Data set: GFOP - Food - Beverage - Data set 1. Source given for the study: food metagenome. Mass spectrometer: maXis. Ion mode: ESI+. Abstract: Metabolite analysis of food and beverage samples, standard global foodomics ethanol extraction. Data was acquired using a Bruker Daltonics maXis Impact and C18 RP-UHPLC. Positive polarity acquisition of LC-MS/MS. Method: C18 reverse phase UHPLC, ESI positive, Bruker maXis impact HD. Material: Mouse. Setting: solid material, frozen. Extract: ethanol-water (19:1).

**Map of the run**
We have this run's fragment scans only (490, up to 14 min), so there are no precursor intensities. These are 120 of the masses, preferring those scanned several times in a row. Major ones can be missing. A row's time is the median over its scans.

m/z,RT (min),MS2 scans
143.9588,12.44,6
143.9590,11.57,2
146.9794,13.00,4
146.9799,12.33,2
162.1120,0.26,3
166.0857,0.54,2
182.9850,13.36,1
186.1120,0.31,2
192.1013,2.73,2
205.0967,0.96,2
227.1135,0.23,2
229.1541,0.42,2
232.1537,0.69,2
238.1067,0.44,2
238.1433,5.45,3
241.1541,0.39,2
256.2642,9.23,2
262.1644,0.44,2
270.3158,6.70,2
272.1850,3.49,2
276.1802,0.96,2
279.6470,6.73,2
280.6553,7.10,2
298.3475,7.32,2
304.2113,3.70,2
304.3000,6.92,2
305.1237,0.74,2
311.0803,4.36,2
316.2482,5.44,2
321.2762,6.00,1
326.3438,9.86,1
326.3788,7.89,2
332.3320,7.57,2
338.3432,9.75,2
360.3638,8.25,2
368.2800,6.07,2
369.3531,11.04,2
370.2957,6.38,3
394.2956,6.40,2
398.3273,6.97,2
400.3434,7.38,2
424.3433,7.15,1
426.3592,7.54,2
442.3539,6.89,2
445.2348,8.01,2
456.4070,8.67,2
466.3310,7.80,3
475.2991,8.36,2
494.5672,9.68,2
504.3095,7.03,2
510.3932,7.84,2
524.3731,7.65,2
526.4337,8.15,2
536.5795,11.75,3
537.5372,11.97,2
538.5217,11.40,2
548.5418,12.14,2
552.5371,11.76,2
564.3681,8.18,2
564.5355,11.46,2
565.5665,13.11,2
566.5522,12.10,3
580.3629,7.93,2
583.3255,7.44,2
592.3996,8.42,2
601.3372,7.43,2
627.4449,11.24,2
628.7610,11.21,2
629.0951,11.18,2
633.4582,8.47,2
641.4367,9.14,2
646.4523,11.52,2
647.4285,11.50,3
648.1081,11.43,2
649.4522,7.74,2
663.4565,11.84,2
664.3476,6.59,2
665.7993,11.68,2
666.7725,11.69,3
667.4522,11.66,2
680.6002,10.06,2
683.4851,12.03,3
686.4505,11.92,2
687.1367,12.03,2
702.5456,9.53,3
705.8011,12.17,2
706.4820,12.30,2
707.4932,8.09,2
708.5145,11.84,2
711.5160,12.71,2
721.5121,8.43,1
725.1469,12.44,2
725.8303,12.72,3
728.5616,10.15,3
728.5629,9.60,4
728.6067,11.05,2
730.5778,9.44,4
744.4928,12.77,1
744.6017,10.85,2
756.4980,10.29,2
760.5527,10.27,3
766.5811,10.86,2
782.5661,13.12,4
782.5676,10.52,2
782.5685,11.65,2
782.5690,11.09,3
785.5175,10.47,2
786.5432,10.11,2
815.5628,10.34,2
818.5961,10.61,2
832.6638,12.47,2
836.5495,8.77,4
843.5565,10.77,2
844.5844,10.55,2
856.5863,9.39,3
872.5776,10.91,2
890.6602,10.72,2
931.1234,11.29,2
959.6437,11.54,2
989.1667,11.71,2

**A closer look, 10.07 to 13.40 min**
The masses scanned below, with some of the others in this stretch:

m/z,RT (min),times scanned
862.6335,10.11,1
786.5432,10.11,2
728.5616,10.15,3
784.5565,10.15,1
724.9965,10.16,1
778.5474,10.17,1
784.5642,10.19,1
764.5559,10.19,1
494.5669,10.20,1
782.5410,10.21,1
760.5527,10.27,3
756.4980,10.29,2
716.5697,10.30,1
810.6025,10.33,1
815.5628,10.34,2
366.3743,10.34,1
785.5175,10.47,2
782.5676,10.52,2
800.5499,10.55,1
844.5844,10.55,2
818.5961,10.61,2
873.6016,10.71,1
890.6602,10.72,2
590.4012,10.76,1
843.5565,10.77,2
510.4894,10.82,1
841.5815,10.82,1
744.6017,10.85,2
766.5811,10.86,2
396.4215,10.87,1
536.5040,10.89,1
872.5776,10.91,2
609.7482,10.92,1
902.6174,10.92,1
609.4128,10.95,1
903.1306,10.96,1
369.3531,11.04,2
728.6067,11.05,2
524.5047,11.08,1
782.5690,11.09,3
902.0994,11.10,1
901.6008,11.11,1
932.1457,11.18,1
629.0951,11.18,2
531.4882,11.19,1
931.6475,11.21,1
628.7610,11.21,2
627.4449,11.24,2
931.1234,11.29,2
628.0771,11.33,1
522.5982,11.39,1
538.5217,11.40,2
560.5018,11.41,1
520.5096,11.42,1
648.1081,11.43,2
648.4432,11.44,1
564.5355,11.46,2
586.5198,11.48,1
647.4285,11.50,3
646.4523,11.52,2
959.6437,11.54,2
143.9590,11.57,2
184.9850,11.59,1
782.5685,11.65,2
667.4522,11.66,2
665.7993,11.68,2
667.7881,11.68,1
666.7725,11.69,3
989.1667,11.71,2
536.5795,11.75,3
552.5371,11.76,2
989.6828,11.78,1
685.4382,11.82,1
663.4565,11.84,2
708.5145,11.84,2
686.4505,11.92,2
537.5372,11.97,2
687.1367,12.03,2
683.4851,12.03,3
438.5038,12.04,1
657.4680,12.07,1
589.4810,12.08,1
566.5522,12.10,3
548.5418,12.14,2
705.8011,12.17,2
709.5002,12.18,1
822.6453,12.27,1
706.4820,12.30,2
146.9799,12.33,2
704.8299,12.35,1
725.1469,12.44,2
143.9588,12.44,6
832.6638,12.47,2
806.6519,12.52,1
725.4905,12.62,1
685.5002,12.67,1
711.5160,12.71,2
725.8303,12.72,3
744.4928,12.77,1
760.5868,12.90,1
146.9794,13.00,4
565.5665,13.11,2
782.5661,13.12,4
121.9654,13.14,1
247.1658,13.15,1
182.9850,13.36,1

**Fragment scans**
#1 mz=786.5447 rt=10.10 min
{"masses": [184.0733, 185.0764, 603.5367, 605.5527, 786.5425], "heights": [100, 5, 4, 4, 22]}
Ion formula probably C46H77NO7P+. This ion alone may not settle the call.
Peaks:
- 603.5367 = C39H71O4+
- 605.5527 = C39H73O4+
- 786.5425 = C46H77NO7P+ precursor

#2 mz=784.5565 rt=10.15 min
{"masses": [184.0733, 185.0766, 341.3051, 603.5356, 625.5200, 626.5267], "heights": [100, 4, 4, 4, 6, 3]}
Ion formula probably C43H79NO9P+.

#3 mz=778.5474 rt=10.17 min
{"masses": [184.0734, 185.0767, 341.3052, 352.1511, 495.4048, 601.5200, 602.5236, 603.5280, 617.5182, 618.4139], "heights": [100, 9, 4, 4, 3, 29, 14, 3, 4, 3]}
Ion C44H77NO8P+, likely [M+H]+ of C44H76NO8P; structure open. Likely class: Glycerophospholipids.
Peaks:
- 341.3052 = C21H41O3+
- 601.5200 = C39H69O4+

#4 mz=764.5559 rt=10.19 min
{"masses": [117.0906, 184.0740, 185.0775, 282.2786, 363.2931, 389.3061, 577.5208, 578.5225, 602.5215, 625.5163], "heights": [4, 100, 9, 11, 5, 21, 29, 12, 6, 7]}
Tentatively the lipid PC O-36:6 (C44H78NO7P, [M+H]+).
Peaks:
- 282.2786 = C18H36NO+
- 389.3061 = C25H41O3+
- 577.5208 = C37H69O4+
- 602.5215 = C35H73NO4P+

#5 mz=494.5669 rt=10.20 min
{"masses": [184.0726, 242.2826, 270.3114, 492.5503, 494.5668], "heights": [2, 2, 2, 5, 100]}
Ion formula probably C34H72N+.

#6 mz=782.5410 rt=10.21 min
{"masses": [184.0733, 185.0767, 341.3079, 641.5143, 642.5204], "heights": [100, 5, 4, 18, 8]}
Ion formula probably C43H77NO9P+. Likely class: Glycerophospholipids.
Peaks:
- 641.5143 = C41H69O5+

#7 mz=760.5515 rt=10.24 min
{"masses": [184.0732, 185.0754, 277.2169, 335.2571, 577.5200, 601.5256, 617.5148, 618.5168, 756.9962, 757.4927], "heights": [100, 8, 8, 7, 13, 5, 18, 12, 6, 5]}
Ion formula probably C41H79NO9P+. This scan alone may not settle the call.
Peaks:
- 277.2169 = C18H29O2+
- 335.2571 = C21H35O3+
- 577.5200 = C37H69O4+
- 617.5148 = C39H69O5+
- 618.5168 = C35H73NO5P+

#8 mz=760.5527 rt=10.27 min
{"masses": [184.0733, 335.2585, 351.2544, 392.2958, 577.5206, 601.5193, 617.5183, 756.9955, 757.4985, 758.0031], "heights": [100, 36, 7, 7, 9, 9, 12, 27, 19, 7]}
Ion formula probably C41H79NO9P+.
Peaks:
- 335.2585 = C21H35O3+
- 351.2544 = C21H35O4+
- 577.5206 = C37H69O4+
- 601.5193 = C39H69O4+
- 617.5183 = C39H69O5+

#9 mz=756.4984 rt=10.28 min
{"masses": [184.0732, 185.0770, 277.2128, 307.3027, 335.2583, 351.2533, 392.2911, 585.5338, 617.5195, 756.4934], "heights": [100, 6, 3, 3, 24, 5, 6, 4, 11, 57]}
Probably PC 36:8, C44H72NO8P, as [M+H-H2O]+. This scan alone may not settle the call.
Peaks:
- 335.2583 = C21H35O3+
- 351.2533 = C21H35O4+
- 756.4934 = C44H71NO7P+ precursor

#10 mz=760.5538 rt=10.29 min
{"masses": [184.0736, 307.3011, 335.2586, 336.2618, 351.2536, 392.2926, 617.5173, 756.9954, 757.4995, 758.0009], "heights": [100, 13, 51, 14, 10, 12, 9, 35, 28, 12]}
Ion formula probably C41H79NO9P+.
Peaks:
- 307.3011 = C21H39O+
- 335.2586 = C21H35O3+
- 351.2536 = C21H35O4+
- 617.5173 = C39H69O5+

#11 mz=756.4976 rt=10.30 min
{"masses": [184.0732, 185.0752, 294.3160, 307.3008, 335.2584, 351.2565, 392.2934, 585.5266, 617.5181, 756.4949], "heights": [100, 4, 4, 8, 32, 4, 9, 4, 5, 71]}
Tentatively the lipid LPC 36:10 (C44H70NO7P, [M+H]+).
Peaks:
- 294.3160 = C20H40N+
- 307.3008 = C21H39O+
- 335.2584 = C21H35O3+
- 756.4949 = C44H71NO7P+ precursor

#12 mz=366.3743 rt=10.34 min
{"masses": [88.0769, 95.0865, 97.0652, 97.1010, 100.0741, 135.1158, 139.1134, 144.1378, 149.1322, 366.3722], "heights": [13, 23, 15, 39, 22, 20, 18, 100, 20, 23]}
Ion C24H48NO+, likely [M+H]+ of C24H47NO; structure open. This scan alone may not settle the call.
Peaks:
- 88.0769 = C4H10NO+
- 95.0865 = C7H11+
- 97.0652 = C6H9O+
- 97.1010 = C7H13+
- 100.0741 = C5H10NO+
- 135.1158 = C10H15+
- 139.1134 = C9H15O+
- 144.1378 = C8H18NO+
- 149.1322 = C11H17+
- 366.3722 = C24H48NO+ precursor

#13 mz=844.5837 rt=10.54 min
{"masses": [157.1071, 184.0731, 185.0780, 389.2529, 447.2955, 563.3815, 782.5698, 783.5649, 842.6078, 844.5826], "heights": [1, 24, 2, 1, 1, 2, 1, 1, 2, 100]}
Ion formula probably C49H83NO8P+. This scan alone may not settle the call.
Peaks:
- 783.5649 = C48H80O6P+
- 844.5826 = C49H83NO8P+ precursor

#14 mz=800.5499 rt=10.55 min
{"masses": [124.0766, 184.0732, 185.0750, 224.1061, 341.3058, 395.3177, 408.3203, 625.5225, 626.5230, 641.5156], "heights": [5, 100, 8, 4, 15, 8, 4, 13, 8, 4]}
Ion formula probably C43H79NO10P+.
Peaks:
- 124.0766 = C7H10NO+
- 341.3058 = C21H41O3+
- 395.3177 = C24H43O4+
- 408.3203 = C21H47NO4P+
- 626.5230 = C37H73NO4P+

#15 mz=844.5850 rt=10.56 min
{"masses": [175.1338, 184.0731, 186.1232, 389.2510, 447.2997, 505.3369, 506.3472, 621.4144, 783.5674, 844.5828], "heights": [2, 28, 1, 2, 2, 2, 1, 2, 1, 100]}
Ion formula probably C49H83NO8P+. This scan alone may not settle the call.
Peaks:
- 175.1338 = C9H19O3+
- 844.5828 = C49H83NO8P+ precursor

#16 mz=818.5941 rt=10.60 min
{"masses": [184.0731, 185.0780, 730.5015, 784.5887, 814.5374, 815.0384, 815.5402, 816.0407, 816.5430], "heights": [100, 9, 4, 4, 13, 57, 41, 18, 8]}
Ion formula probably C44H85NO10P+. Some main peaks are unassigned, so the spectrum may be mixed.

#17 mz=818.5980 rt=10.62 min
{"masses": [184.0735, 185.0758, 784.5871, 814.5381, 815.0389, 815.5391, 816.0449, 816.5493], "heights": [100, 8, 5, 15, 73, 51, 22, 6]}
Ion formula probably C44H85NO10P+. This scan alone may not settle the call. Some main peaks are unassigned, so the spectrum may be mixed.

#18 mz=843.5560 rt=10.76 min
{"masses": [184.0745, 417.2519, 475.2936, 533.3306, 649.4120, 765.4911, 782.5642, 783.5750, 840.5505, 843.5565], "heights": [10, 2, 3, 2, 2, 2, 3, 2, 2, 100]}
No formula scored well. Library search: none.

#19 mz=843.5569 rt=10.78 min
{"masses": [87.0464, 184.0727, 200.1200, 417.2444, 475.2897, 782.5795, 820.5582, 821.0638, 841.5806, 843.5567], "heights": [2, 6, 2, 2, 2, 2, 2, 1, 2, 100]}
Ion formula probably C46H81N2NaO8P+. This ion alone may not settle the call.

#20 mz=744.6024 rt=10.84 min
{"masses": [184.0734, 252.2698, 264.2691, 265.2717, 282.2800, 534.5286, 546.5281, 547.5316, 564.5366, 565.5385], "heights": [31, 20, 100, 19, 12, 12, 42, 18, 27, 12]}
Neutral losses: C6H12O6 to 564.5366. Ranked ion formulas (unconfirmed): C41H83N3O6P+, score 0.18; C49H78NO4+, score 0.13. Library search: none.

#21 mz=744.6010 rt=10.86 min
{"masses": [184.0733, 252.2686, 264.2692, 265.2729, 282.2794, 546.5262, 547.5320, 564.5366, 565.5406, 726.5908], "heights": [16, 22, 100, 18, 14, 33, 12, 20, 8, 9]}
Tentatively the lipid HexCer 36:1;O3 (C42H81NO9, [M+H]+).
Peaks:
- 252.2686 = C17H34N+
- 264.2692 = C18H34N+
- 282.2794 = C18H36NO+
- 546.5262 = C36H68NO2+
- 564.5366 = C36H70NO3+
- 726.5908 = C42H80NO8+

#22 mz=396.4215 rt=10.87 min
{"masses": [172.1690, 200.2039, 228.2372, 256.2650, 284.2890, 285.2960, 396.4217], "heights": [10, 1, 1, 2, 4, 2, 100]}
[M+H]+ of C26H53NO; a weak lead is 16-methyl-N-octylheptadecanamide, CCCCCCCCNC(=O)CCCCCCCCCCCCCCC(C)C or something close to it. This scan alone may not settle the call.
Peaks:
- 172.1690 = C10H22NO+
- 256.2650 = C16H34NO+
- 396.4217 = C26H54NO+ precursor

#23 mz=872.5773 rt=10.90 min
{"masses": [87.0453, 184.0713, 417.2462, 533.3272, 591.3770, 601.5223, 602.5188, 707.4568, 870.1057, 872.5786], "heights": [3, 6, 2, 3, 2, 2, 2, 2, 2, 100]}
Ion formula probably C50H83NO9P+. This scan alone may not settle the call.
Peaks:
- 87.0453 = C4H7O2+
- 591.3770 = C34H56O6P+
- 601.5223 = C39H69O4+
- 872.5786 = C50H83NO9P+ precursor

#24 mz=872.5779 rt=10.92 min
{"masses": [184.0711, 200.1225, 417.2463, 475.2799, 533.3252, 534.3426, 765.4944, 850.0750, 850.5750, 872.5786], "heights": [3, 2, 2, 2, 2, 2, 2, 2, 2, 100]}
Ion formula probably C50H83NO9P+. This scan alone may not settle the call.

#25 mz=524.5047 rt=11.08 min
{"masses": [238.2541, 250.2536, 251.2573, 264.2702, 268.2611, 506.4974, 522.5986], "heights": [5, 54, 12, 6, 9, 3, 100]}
Composition C33H66NO3+; not identified further. Some main peaks are unassigned, so the spectrum may be mixed.

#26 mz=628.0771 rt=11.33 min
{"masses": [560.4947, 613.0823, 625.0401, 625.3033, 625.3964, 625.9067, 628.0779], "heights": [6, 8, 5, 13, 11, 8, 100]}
Likely inorganic or metal-containing ion. This scan alone may not settle the call.

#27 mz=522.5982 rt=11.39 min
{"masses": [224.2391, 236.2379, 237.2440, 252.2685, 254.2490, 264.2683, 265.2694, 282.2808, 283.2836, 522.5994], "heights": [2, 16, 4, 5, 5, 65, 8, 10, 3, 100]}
Ion formula probably C36H76N+.

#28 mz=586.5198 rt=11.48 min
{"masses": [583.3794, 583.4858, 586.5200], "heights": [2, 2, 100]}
Composition C36H69NNaO3+; not identified further. This ion alone may not settle the call.

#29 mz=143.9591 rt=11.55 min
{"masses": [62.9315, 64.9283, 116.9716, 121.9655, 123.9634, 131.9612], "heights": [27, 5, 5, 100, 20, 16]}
Likely inorganic or metal-containing ion.

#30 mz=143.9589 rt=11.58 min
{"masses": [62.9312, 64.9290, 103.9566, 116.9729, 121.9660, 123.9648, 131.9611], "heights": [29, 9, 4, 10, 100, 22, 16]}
Likely inorganic or metal-containing ion.

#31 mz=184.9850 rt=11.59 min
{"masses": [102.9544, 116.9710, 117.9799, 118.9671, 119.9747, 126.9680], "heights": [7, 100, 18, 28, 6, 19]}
Likely inorganic or metal-containing ion.

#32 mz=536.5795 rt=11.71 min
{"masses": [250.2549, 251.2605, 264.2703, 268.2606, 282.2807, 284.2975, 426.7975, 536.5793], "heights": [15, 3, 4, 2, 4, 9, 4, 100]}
Ion formula probably C36H74NO+. This scan alone may not settle the call.
Structure candidates for C36H73NO [M+H]+, most likely first:
- N-octadecyloctadecan-1-imine oxide, CCCCCCCCCCCCCCCCCC=[N+]([O-])CCCCCCCCCCCCCCCCCC (0.24)
- N-octadecyloctadecanamide, CCCCCCCCCCCCCCCCCCNC(=O)CCCCCCCCCCCCCCCCC (0.15)
- 16-methyl-N-(16-methylheptadecyl)heptadecanamide, CC(C)CCCCCCCCCCCCCCCNC(=O)CCCCCCCCCCCCCCC(C)C (0.08)
- other (0.53)
Peaks:
- 250.2549 = C17H32N+
- 264.2703 = C18H34N+
- 268.2606 = C17H34NO+
- 282.2807 = C18H36NO+
- 284.2975 = C18H38NO+
- 536.5793 = C36H74NO+ precursor

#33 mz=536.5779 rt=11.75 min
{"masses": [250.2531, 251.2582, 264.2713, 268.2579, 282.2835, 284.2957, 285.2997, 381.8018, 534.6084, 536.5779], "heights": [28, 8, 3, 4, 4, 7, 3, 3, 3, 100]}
Ion formula probably C36H74NO+. This scan alone may not settle the call.
Structure candidates for C36H73NO [M+H]+, most likely first:
- N-octadecyloctadecan-1-imine oxide, CCCCCCCCCCCCCCCCCC=[N+]([O-])CCCCCCCCCCCCCCCCCC (0.27)
- N-octadecyloctadecanamide, CCCCCCCCCCCCCCCCCCNC(=O)CCCCCCCCCCCCCCCCC (0.16)
- 16-methyl-N-(16-methylheptadecyl)heptadecanamide, CC(C)CCCCCCCCCCCCCCCNC(=O)CCCCCCCCCCCCCCC(C)C (0.09)
- other (0.48)
Peaks:
- 250.2531 = C17H32N+
- 264.2713 = C18H34N+
- 284.2957 = C18H38NO+
- 536.5779 = C36H74NO+ precursor

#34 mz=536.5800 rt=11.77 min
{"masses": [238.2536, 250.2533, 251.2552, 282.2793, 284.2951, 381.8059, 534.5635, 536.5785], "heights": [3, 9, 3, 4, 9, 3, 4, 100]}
Ion formula probably C36H74NO+.
Structure candidates for C36H73NO [M+H]+, most likely first:
- N-octadecyloctadecanamide, CCCCCCCCCCCCCCCCCCNC(=O)CCCCCCCCCCCCCCCCC (0.46)
- other (0.54)
Peaks:
- 238.2536 = C16H32N+
- 250.2533 = C17H32N+
- 282.2793 = C18H36NO+
- 284.2951 = C18H38NO+
- 536.5785 = C36H74NO+ precursor

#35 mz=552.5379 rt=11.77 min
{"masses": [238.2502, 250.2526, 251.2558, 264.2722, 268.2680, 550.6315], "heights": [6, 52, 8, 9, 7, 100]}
Ion formula probably C35H70NO3+. This scan alone may not settle the call.

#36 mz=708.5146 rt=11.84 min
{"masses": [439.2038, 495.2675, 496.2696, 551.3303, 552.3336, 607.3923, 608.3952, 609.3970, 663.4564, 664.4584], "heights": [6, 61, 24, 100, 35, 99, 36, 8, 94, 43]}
Neutral losses: C2H7N to 663.4564. Ranked ion formulas (unconfirmed): C37H75NO9P+, score 0.09. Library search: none.

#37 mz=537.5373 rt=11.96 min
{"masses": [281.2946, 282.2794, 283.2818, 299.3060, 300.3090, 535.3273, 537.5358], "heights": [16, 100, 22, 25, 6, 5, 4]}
[M+H]+ of C34H68N2O2; a weak lead is N-[2-(hexadecanoylamino)ethyl]hexadecanamide, CCCCCCCCCCCCCCCC(=O)NCCNC(=O)CCCCCCCCCCCCCCC or something close to it.
Peaks:
- 281.2946 = C18H37N2+
- 282.2794 = C18H36NO+
- 299.3060 = C18H39N2O+
- 537.5358 = C34H69N2O2+ precursor

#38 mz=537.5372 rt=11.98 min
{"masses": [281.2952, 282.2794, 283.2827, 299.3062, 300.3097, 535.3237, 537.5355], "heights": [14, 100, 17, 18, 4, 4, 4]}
[M+H]+ of C34H68N2O2; a weak lead is N-[2-(hexadecanoylamino)ethyl]hexadecanamide, CCCCCCCCCCCCCCCC(=O)NCCNC(=O)CCCCCCCCCCCCCCC or something close to it. Likely class: Fatty Acyls.
Peaks:
- 281.2952 = C18H37N2+
- 282.2794 = C18H36NO+
- 299.3062 = C18H39N2O+
- 537.5355 = C34H69N2O2+ precursor

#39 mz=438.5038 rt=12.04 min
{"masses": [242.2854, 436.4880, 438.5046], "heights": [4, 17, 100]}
Ion formula probably C30H64N+. This scan alone may not settle the call.

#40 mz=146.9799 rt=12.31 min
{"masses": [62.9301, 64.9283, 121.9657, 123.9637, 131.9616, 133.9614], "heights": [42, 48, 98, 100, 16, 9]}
Likely inorganic or metal-containing ion.

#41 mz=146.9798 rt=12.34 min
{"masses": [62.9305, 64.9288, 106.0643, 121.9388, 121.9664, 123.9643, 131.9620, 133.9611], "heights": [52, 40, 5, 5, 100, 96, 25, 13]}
Likely inorganic or metal-containing ion.

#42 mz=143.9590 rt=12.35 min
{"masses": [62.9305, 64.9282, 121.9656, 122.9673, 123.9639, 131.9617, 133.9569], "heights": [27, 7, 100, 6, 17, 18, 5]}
Likely inorganic or metal-containing ion.

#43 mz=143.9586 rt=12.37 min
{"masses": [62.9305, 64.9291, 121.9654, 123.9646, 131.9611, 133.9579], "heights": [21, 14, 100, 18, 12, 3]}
Likely inorganic or metal-containing ion.

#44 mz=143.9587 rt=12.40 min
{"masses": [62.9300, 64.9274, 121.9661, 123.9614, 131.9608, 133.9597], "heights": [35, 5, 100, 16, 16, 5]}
Likely inorganic or metal-containing ion.

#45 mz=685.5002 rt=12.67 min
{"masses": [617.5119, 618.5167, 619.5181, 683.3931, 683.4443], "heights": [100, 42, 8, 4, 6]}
Ranked ion formulas (unconfirmed): C46H69O2S+, score 0.09. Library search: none.

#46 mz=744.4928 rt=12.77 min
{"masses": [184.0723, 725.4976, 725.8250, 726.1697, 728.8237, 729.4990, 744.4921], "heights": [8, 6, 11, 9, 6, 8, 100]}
Composition C41H72NNaO7P+; not identified further. This ion alone may not settle the call.

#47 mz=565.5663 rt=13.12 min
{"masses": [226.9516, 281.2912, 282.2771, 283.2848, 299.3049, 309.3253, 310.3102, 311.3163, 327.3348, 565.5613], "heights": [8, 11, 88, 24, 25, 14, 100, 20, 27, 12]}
[M+H]+ of C36H72N2O2; a weak lead is N-[2-(hexadecanoylamino)ethyl]octadecanamide, CCCCCCCCCCCCCCCCCC(=O)NCCNC(=O)CCCCCCCCCCCCCCC or something close to it. Likely class: Fatty Acyls.
Peaks:
- 282.2771 = C18H36NO+
- 299.3049 = C18H39N2O+
- 309.3253 = C20H41N2+
- 310.3102 = C20H40NO+
- 327.3348 = C20H43N2O+
- 565.5613 = C36H73N2O2+ precursor

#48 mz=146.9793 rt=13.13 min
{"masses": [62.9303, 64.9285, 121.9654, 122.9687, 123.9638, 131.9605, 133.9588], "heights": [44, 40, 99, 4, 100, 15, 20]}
Likely inorganic or metal-containing ion.

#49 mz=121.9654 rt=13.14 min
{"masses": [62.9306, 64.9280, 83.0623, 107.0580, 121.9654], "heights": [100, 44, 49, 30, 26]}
Likely inorganic or metal-containing ion. This scan alone may not settle the call.

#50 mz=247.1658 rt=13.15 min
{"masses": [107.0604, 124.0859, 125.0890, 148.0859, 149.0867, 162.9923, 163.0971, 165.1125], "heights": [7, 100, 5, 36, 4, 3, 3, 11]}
Ion formula probably C12H19N6+.
Peaks:
- 107.0604 = C6H7N2+
- 124.0859 = C6H10N3+
- 148.0859 = C8H10N3+
- 165.1125 = C8H13N4+

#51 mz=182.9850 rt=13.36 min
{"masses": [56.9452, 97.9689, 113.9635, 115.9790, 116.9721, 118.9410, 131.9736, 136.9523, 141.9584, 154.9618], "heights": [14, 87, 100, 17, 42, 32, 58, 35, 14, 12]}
Likely inorganic or metal-containing ion.

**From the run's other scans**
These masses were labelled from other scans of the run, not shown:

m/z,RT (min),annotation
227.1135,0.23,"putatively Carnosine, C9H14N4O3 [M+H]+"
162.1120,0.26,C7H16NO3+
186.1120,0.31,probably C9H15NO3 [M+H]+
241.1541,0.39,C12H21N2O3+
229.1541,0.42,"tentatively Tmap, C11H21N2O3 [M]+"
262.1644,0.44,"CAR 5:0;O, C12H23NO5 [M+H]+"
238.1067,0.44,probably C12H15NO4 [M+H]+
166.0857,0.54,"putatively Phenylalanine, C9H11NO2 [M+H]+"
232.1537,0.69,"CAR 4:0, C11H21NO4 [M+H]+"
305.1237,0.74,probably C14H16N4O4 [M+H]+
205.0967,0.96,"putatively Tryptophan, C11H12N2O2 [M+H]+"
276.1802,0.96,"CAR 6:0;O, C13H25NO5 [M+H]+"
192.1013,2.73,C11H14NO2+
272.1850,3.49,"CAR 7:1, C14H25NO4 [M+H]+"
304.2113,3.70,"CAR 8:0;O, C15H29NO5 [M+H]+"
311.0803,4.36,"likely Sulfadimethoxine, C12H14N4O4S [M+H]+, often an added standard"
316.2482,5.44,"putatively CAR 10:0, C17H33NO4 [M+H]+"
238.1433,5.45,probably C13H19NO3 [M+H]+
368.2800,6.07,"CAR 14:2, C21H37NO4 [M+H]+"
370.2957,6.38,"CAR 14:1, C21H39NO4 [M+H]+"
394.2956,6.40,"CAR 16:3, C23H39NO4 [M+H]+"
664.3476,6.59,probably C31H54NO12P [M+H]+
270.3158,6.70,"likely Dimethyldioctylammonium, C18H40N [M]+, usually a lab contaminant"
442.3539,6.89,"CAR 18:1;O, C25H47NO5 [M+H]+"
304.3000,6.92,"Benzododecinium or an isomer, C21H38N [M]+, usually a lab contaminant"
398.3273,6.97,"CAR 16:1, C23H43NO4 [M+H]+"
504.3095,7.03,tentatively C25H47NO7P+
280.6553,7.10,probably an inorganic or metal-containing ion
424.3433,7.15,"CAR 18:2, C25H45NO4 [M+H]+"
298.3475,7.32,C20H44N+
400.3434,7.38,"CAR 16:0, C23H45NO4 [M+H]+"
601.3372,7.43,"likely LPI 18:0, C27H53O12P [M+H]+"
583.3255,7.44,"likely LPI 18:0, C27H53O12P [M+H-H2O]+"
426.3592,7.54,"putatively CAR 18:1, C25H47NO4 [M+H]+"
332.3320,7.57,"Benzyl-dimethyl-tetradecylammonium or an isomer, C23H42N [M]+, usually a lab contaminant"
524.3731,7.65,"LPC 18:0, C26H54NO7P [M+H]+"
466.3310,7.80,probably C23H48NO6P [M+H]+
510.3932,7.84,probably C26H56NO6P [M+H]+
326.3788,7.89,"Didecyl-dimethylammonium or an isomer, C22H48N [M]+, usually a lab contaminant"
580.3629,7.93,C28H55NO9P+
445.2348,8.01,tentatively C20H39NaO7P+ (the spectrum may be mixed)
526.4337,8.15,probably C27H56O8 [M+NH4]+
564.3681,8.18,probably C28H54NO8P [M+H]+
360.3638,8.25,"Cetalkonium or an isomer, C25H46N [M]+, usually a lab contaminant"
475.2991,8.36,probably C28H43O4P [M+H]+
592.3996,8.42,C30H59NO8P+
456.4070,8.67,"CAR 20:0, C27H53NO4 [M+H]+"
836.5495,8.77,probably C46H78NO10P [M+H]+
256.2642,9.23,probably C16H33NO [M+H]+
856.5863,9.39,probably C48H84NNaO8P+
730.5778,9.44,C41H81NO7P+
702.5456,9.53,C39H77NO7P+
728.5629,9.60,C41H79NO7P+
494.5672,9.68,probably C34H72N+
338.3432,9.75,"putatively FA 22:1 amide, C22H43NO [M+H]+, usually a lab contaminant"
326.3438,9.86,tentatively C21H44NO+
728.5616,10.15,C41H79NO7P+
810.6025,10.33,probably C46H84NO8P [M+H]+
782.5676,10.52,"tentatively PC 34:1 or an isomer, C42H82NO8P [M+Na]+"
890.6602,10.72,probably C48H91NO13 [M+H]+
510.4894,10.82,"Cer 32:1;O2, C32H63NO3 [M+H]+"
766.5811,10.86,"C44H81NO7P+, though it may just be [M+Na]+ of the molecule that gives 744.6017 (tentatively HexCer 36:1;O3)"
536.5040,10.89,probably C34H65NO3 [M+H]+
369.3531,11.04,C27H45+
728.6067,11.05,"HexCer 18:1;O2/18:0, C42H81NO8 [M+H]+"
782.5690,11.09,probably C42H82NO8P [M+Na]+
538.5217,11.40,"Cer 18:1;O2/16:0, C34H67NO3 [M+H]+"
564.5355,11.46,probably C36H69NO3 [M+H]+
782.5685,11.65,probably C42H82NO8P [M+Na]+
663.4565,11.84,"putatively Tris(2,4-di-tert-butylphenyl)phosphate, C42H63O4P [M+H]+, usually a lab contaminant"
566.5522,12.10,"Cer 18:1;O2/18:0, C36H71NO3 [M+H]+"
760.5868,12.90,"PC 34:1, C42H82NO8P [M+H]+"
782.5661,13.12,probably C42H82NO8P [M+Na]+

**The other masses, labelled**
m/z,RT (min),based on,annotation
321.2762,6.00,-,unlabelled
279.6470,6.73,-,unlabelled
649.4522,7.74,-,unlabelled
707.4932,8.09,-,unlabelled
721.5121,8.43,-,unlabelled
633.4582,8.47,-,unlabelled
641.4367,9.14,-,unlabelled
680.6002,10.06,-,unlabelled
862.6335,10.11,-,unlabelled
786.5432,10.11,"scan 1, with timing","tentatively C46H77NO7P+, though it may just be [M+Na]+ of the molecule that gives 764.5559 (tentatively PC O-36:6)"
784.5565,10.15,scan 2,tentatively C43H79NO9P+
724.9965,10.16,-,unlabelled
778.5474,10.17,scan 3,probably C44H76NO8P [M+H]+
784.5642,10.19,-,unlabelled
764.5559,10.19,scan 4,"tentatively PC O-36:6, C44H78NO7P [M+H]+"
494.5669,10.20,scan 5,tentatively C34H72N+
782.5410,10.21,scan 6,tentatively C43H77NO9P+
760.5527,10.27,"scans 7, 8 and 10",tentatively C41H79NO9P+
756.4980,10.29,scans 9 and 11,"likely PC 36:8, C44H72NO8P [M+H-H2O]+"
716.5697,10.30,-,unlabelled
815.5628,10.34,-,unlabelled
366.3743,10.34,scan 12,probably C24H47NO [M+H]+
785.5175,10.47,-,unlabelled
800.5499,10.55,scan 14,tentatively C43H79NO10P+
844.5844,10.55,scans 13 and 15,tentatively C49H83NO8P+
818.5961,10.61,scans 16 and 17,tentatively C44H85NO10P+ (the spectrum may be mixed)
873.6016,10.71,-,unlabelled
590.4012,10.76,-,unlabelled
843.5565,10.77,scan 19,tentatively C46H81N2NaO8P+
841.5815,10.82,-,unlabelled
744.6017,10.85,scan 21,"tentatively HexCer 36:1;O3, C42H81NO9 [M+H]+"
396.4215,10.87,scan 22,"tentatively 16-methyl-N-octylheptadecanamide or an isomer, C26H53NO [M+H]+"
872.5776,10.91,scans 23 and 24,tentatively C50H83NO9P+
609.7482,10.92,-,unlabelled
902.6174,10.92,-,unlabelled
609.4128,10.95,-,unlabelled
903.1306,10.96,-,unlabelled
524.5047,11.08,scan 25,probably C33H66NO3+ (the spectrum may be mixed)
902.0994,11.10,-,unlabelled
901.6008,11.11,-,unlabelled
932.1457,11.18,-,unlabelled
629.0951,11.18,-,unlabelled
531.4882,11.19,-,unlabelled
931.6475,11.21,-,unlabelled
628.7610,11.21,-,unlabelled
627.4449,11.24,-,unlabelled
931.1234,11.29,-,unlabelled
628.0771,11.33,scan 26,probably an inorganic or metal-containing ion
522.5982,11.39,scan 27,tentatively C36H76N+
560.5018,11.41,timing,probably [M+Na]+ of the molecule that gives 538.5217 (Cer 18:1;O2/16:0)
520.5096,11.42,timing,probably [M+H-H2O]+ of the molecule that gives 538.5217 (Cer 18:1;O2/16:0)
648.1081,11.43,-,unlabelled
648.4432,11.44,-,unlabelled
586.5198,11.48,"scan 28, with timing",probably [M+Na]+ of the molecule that gives 564.5355 (C36H69NO3)
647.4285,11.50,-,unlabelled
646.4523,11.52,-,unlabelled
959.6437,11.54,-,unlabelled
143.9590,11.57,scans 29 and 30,probably an inorganic or metal-containing ion
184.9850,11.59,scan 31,probably an inorganic or metal-containing ion
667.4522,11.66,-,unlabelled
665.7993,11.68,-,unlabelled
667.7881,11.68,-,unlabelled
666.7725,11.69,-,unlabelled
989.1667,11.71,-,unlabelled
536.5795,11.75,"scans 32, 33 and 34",tentatively C36H74NO+
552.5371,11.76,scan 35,tentatively C35H70NO3+
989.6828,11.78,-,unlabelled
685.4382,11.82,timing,"probably [M+Na]+ of the molecule that gives 663.4565 (putatively Tris(2,4-di-tert-butylphenyl)phosphate), usually a lab contaminant"
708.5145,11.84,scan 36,unlabelled
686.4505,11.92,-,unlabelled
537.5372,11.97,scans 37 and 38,"tentatively N-[2-(hexadecanoylamino)ethyl]hexadecanamide or an isomer, C34H68N2O2 [M+H]+, usually a lab contaminant"
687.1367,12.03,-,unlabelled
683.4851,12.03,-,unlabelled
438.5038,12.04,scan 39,tentatively C30H64N+
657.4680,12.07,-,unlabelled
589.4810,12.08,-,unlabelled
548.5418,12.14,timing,probably [M+H-H2O]+ of the molecule that gives 566.5522 (Cer 18:1;O2/18:0)
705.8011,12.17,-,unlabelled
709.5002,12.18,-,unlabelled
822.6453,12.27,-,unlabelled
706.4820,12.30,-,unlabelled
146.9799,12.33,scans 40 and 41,probably an inorganic or metal-containing ion
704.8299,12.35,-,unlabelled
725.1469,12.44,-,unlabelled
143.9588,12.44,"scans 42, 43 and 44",probably an inorganic or metal-containing ion
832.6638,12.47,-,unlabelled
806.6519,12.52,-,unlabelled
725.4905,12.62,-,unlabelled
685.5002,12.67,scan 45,unlabelled
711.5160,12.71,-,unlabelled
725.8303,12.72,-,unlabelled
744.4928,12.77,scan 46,probably C41H72NNaO7P+
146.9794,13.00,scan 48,probably an inorganic or metal-containing ion
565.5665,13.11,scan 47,"tentatively N-[2-(hexadecanoylamino)ethyl]octadecanamide or an isomer, C36H72N2O2 [M+H]+, usually a lab contaminant"
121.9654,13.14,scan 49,probably an inorganic or metal-containing ion
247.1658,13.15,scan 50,tentatively C12H19N6+
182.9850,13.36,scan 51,probably an inorganic or metal-containing ion

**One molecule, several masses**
- At 11.40 min, 3 masses probably come from one molecule, Cer 18:1;O2/16:0 (C34H67NO3): 538.5217 [M+H]+, 560.5018 [M+Na]+ and 520.5096 [M+H-H2O]+.
- At 11.46 min, 2 masses probably come from one molecule, C36H69NO3: 564.5355 [M+H]+ and 586.5198 [M+Na]+.
- At 11.84 min, 2 masses probably come from one molecule, putatively Tris(2,4-di-tert-butylphenyl)phosphate (C42H63O4P), usually a lab contaminant: 663.4565 [M+H]+ and 685.4382 [M+Na]+.
- At 12.10 min, 2 masses probably come from one molecule, Cer 18:1;O2/18:0 (C36H71NO3): 566.5522 [M+H]+ and 548.5418 [M+H-H2O]+.